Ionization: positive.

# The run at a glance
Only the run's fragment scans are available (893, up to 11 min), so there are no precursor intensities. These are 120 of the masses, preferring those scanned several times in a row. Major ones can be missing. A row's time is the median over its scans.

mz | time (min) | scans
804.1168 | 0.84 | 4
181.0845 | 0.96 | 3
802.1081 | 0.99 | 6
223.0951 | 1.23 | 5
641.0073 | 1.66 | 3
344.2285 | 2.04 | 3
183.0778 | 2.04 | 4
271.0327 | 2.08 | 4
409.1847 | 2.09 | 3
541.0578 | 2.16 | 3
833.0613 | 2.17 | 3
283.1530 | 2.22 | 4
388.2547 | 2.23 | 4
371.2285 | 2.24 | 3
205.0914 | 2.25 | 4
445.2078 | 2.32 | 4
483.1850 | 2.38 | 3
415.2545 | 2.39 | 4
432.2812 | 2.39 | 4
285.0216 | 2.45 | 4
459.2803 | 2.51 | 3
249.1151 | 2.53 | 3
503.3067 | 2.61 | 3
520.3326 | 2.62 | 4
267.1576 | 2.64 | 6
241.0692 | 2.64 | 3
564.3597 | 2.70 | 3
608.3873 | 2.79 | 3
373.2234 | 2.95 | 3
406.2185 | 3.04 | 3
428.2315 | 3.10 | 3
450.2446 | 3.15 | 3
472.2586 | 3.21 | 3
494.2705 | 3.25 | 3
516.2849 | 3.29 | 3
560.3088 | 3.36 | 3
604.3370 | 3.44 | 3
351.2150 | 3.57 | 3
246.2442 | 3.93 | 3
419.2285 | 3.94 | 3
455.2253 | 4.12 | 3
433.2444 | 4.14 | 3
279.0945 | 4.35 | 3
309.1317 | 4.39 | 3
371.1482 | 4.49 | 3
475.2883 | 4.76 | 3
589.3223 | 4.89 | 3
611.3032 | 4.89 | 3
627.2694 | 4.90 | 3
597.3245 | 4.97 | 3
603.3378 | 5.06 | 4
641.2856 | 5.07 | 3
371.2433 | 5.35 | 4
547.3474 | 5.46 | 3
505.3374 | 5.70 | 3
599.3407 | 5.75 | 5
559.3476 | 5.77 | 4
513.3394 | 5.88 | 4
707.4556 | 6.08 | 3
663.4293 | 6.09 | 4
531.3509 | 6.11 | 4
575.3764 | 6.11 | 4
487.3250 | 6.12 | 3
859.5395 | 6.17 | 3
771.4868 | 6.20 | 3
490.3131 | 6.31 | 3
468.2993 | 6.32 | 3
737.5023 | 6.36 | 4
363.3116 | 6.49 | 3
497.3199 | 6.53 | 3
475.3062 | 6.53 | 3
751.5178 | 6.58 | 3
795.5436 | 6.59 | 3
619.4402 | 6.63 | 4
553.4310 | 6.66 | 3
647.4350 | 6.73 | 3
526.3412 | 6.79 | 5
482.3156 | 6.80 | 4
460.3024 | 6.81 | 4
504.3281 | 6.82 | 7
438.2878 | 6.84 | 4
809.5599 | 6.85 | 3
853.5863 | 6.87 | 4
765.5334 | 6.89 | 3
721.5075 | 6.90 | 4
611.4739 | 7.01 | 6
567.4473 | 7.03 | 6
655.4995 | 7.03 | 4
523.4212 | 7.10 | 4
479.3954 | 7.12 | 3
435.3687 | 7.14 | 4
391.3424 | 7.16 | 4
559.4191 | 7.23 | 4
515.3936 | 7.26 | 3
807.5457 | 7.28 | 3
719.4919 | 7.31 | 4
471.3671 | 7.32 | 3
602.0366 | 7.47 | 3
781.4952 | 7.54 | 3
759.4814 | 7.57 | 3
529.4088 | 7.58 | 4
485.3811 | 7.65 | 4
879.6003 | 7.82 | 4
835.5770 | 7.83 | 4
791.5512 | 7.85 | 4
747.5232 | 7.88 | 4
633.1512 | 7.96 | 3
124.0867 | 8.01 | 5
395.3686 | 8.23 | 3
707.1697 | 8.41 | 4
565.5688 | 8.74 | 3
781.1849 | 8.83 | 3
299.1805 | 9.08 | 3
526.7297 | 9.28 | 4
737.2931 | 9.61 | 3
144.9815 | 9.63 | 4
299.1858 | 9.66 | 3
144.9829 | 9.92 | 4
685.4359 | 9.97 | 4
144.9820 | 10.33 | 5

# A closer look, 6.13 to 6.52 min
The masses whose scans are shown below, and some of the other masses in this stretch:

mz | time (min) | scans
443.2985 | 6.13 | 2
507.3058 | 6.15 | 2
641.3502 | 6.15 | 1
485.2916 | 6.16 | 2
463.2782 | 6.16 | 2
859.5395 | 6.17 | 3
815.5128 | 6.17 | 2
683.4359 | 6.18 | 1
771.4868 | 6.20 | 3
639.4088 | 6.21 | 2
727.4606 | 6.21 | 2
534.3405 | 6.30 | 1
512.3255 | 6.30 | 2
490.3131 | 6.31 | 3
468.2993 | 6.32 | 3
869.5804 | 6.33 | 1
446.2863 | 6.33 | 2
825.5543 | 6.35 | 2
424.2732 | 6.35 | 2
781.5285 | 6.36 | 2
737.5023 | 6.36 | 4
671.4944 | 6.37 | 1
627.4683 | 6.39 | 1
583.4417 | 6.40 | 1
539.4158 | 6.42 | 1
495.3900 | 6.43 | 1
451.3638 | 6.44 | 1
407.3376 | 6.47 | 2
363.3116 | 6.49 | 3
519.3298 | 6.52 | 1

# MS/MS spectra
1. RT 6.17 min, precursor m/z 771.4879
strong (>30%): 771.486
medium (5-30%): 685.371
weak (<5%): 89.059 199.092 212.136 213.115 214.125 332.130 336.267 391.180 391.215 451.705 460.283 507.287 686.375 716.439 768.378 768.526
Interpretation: Ion formula probably C41H71O13+. This scan alone may not settle the call.

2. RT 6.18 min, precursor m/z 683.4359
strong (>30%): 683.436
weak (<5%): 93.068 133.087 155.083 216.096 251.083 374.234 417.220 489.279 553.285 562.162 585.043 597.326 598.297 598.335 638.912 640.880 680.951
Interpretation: Ion formula probably C37H63O11+. This scan alone may not settle the call.

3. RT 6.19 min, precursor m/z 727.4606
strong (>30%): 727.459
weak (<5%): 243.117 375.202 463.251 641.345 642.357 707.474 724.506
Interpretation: Ion formula probably C39H67O12+. This scan alone may not settle the call.

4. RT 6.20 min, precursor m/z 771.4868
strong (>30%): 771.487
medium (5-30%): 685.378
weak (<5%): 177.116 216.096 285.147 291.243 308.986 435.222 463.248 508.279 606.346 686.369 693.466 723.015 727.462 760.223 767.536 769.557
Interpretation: Ion formula probably C41H71O13+. This scan alone may not settle the call.

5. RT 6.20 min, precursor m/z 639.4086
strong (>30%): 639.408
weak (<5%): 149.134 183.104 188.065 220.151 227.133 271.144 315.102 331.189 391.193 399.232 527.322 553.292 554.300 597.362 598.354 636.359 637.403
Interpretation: Ion formula probably C33H60NaO10+. This scan alone may not settle the call.

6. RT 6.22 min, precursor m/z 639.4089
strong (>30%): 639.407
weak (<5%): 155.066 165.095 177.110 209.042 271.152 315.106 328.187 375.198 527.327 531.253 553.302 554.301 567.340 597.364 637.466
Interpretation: Likely CC(=CC(C)C(O)C(C)CO)C1OC1(C)C1OC(=O)C(C)C2(O)OC(C=CCC(O)C=CCCC1C)C(CC(C)C)C(O)C2O (C35H58O10, [M+H]+).

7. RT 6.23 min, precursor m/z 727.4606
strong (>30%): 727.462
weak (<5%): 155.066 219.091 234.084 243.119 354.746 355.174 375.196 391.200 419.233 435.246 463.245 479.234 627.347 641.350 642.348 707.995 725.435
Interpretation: Ion formula probably C39H67O12+. This scan alone may not settle the call.

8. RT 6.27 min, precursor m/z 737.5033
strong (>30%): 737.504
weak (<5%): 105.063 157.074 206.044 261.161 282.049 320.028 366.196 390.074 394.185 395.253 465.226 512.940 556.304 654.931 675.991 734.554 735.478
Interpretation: Ion formula probably C36H74NaO13+. This scan alone may not settle the call.

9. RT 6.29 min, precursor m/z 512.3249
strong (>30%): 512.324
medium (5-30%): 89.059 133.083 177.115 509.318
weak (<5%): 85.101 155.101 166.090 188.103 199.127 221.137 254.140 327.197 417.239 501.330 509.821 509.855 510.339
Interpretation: By mass alone: 89.059 C4H9O2+, 85.101 C6H13+. Possible markers: 89.059 (polyethylene glycol unit).

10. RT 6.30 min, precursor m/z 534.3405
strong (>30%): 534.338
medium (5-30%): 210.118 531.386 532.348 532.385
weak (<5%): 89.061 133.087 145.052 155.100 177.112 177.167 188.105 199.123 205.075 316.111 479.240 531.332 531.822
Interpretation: Not annotated.

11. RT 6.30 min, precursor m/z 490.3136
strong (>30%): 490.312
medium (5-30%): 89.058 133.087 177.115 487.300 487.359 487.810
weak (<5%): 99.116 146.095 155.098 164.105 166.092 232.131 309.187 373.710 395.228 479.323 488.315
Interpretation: By mass alone: 99.116 C7H15+.

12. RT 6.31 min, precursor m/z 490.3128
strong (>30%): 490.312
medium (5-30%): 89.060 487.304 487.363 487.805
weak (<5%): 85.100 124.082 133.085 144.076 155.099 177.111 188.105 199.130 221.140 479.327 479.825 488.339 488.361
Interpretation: By mass alone: 144.076 C5H10N3O2+, 89.060 C4H9O2+, 85.100 C6H13+. Possible markers: 89.060 (polyethylene glycol unit).

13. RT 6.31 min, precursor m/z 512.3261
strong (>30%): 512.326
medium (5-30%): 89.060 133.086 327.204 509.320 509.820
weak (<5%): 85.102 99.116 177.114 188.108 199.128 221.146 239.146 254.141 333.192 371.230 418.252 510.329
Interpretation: By mass alone: 133.086 C6H13O3+, 89.060 C4H9O2+. Possible markers: 133.086 (polyethylene glycol unit), 89.060 (polyethylene glycol unit).

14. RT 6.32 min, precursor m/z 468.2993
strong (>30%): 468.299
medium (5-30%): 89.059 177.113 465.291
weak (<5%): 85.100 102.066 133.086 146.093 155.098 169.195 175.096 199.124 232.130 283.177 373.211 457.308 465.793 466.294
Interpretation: By mass alone: 169.195 C12H25+, 133.086 C6H13O3+, 102.066 C3H8N3O+, 89.059 C4H9O2+, 85.100 C6H13+. Possible markers: 133.086 (polyethylene glycol unit), 89.059 (polyethylene glycol unit).

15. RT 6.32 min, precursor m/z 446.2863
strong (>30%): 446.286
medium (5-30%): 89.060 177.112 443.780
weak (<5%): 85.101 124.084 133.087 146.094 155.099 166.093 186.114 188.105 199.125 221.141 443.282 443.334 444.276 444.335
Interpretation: By mass alone: 89.060 C4H9O2+, 85.101 C6H13+. Possible markers: 89.060 (polyethylene glycol unit).

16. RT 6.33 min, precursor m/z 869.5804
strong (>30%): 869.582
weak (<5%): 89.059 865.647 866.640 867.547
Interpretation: Ion formula probably C42H86NaO16+. Another ion of the same compound would help confirm this.

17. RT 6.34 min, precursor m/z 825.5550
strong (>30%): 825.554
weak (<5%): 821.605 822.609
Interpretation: Ion formula probably C40H82NaO15+. Another ion of the same compound would help confirm this.

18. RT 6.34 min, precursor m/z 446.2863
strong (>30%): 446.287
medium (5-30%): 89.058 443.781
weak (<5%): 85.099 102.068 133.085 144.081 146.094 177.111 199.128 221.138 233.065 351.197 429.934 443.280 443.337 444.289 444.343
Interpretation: By mass alone: 144.081 C10H10N+.

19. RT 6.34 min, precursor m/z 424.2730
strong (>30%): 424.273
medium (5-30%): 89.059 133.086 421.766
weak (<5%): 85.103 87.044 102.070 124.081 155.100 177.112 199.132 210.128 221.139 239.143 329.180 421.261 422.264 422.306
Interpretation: By mass alone: 89.059 C4H9O2+, 87.044 C4H7O2+. Possible markers: 89.059 (polyethylene glycol unit).

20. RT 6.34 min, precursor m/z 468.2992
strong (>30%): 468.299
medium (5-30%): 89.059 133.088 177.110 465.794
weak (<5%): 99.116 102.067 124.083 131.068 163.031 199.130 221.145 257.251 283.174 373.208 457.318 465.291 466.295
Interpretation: By mass alone: 99.116 C7H15+.

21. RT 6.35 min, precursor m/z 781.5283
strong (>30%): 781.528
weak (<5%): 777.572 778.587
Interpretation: Ion formula probably C38H78NaO14+. Another ion of the same compound would help confirm this.

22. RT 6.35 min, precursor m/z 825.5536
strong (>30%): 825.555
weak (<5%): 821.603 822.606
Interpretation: Ion formula probably C40H82NaO15+. Another ion of the same compound would help confirm this.

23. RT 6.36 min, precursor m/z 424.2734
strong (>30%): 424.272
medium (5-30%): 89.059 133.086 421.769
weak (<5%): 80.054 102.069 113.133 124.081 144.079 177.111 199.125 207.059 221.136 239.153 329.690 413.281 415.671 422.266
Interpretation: By mass alone: 133.086 C6H13O3+, 113.133 C8H17+. Possible markers: 133.086 (polyethylene glycol unit).

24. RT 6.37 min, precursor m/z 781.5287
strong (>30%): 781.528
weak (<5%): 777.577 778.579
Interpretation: Ion formula probably C38H78NaO14+. Another ion of the same compound would help confirm this.

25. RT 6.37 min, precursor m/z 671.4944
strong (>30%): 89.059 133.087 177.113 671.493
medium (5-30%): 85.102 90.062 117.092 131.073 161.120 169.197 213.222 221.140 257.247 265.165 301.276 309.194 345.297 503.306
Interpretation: Ion C34H71O12+, likely [M+H]+ of C34H70O12; structure open. This scan alone may not settle the call. Estimated probability 0.76.
Annotated peaks: 85.102 C6H13+; 89.059 C4H9O2+; 177.113 C8H17O4+; 213.222 C14H29O+; 257.247 C16H33O2+; 265.165 C12H25O6+; 503.306 C22H47O12+; 671.493 C34H71O12+ precursor
Ranked candidates for C34H70O12 [M+H]+: CCCCCCCCCCCCOCCOCCOCCOCCOCCOCCOCCOCCOCCOCCOCCO (31%); CCCCCCCOCCOCCOCCOCCOCCOCCOCCOCCOCCOCCOCCOCCCCC (7%); something else (62%)

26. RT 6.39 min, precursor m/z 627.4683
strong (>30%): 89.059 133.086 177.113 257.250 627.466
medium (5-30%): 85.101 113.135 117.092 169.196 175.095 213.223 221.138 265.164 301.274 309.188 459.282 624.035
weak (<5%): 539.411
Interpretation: Tentatively CCCCCCCCCCCCOCCOCCOCCOCCOCCOCCOCCOCCOCCOCCO or a related isomer (C32H66O11, [M+H]+). Estimated probability 0.51. Class: Organooxygen compounds. This scan alone may not settle the call.
Annotated peaks: 85.101 C6H13+; 89.059 C4H9O2+; 133.086 C6H13O3+; 177.113 C8H17O4+; 221.138 C10H21O5+; 265.164 C12H25O6+; 301.274 C18H37O3+; 627.466 C32H67O11+ precursor
Ranked candidates for C32H66O11 [M+H]+: CCCCCCCCCCCCOCCOCCOCCOCCOCCOCCOCCOCCOCCOCCO (34%); something else (66%)

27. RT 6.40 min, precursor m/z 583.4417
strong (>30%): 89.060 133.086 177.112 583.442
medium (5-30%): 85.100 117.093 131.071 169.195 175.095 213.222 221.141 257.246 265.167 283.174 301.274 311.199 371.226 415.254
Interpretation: Tentatively Polidocanol, CCCCCCCCCCCCOCCOCCOCCOCCOCCOCCOCCOCCOCCO or a related isomer (C30H62O10, [M+H]+). Estimated probability 0.58. Class: Organooxygen compounds.
Annotated peaks: 89.060 C4H9O2+; 131.071 C6H11O3+; 133.086 C6H13O3+; 169.195 C12H25+; 175.095 C8H15O4+; 177.112 C8H17O4+; 257.246 C16H33O2+; 283.174 C12H27O7+; 301.274 C18H37O3+; 311.199 C21H27O2+; 371.226 C16H35O9+; 415.254 C18H39O10+; 583.442 C30H63O10+ precursor

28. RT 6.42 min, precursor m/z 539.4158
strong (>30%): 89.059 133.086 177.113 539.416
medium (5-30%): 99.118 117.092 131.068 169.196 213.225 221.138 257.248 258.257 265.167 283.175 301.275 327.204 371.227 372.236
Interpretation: Ion C28H59O9+, likely [M+H]+ of C28H58O9; structure open. Another ion of the same compound would help confirm this. Estimated probability 0.70.
Annotated peaks: 89.059 C4H9O2+; 117.092 C6H13O2+; 133.086 C6H13O3+; 169.196 C12H25+; 221.138 C10H21O5+; 283.175 C12H27O7+; 371.227 C16H35O9+; 539.416 C28H59O9+ precursor

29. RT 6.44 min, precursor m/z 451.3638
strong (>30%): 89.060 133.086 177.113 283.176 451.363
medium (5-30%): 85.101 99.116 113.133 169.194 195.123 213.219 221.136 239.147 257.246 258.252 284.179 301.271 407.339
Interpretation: Ion C24H51O7+, likely [M+H]+ of C24H50O7; structure open. Estimated probability 0.99. Class: Organooxygen compounds.
Annotated peaks: 85.101 C6H13+; 99.116 C7H15+; 113.133 C8H17+; 169.194 C12H25+; 195.123 C8H19O5+; 257.246 C16H33O2+; 283.176 C12H27O7+; 451.363 C24H51O7+ precursor
Ranked candidates for C24H50O7 [M+H]+: Hexaethylene glycol monododecyl ether, CCCCCCCCCCCCOCCOCCOCCOCCOCCOCCO (46%); something else (54%)

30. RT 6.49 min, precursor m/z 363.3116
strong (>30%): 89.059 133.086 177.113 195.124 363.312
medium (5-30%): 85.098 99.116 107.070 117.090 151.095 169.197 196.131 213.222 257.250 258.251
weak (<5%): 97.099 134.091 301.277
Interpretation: Composition C20H43O5+; not identified further. This scan alone may not settle the call.

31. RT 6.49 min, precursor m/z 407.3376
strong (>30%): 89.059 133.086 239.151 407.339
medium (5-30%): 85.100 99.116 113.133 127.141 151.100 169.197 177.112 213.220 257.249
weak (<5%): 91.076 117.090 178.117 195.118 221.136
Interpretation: By mass alone: 133.086 C6H13O3+, 99.116 C7H15+, 89.059 C4H9O2+. Possible markers: 133.086 (polyethylene glycol unit), 89.059 (polyethylene glycol unit).

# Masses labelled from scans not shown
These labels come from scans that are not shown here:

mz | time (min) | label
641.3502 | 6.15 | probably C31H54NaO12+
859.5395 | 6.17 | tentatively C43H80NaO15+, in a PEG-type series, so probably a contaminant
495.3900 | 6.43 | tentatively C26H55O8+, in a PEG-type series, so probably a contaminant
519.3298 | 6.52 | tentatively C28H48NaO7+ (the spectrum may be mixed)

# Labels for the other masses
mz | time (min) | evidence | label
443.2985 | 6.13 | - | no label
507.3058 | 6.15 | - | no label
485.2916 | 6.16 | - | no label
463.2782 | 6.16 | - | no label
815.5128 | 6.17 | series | likely a PEG-type polymer or detergent, in a series with steps of C2H4O
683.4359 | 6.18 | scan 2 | tentatively C37H63O11+, in a PEG-type series, so probably a contaminant
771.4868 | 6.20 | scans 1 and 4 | tentatively C41H71O13+, in a PEG-type series, so probably a contaminant
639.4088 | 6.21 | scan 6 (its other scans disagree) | likely CC(=CC(C)C(O)C(C)CO)C1OC1(C)C1OC(=O)C(C)C2(O)OC(C=CCC(O)C=CCCC1C)C(CC(C)C)C(O)C2O, C35H58O10 [M+H]+, though it lies in a PEG-type series
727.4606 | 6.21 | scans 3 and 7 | tentatively C39H67O12+, in a PEG-type series, so probably a contaminant
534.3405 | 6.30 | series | likely a PEG-type polymer or detergent, in a series with steps of C2H4O
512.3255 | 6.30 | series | likely a PEG-type polymer or detergent, in a series with steps of C2H4O
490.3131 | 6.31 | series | likely a PEG-type polymer or detergent, in a series with steps of C2H4O
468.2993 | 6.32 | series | likely a PEG-type polymer or detergent, in a series with steps of C2H4O
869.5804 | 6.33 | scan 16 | tentatively C42H86NaO16+
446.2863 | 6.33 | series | likely a PEG-type polymer or detergent, in a series with steps of C2H4O
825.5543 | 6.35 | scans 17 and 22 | tentatively C40H82NaO15+
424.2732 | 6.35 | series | likely a PEG-type polymer or detergent, in a series with steps of C2H4O
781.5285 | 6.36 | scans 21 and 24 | tentatively C38H78NaO14+
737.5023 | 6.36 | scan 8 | tentatively C36H74NaO13+
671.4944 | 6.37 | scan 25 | probably C34H70O12 [M+H]+, in a PEG-type series, so probably a contaminant
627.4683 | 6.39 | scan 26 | tentatively CCCCCCCCCCCCOCCOCCOCCOCCOCCOCCOCCOCCOCCOCCO or an isomer, C32H66O11 [M+H]+, usually a lab contaminant
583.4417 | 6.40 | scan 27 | tentatively Polidocanol or an isomer, C30H62O10 [M+H]+, usually a lab contaminant
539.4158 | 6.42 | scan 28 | probably C28H58O9 [M+H]+, in a PEG-type series, so probably a contaminant
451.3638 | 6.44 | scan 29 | probably C24H50O7 [M+H]+, in a PEG-type series, so probably a contaminant
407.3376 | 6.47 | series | likely a PEG-type polymer or detergent, in a series with steps of C2H4O
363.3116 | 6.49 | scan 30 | probably C20H43O5+, in a PEG-type series, so probably a contaminant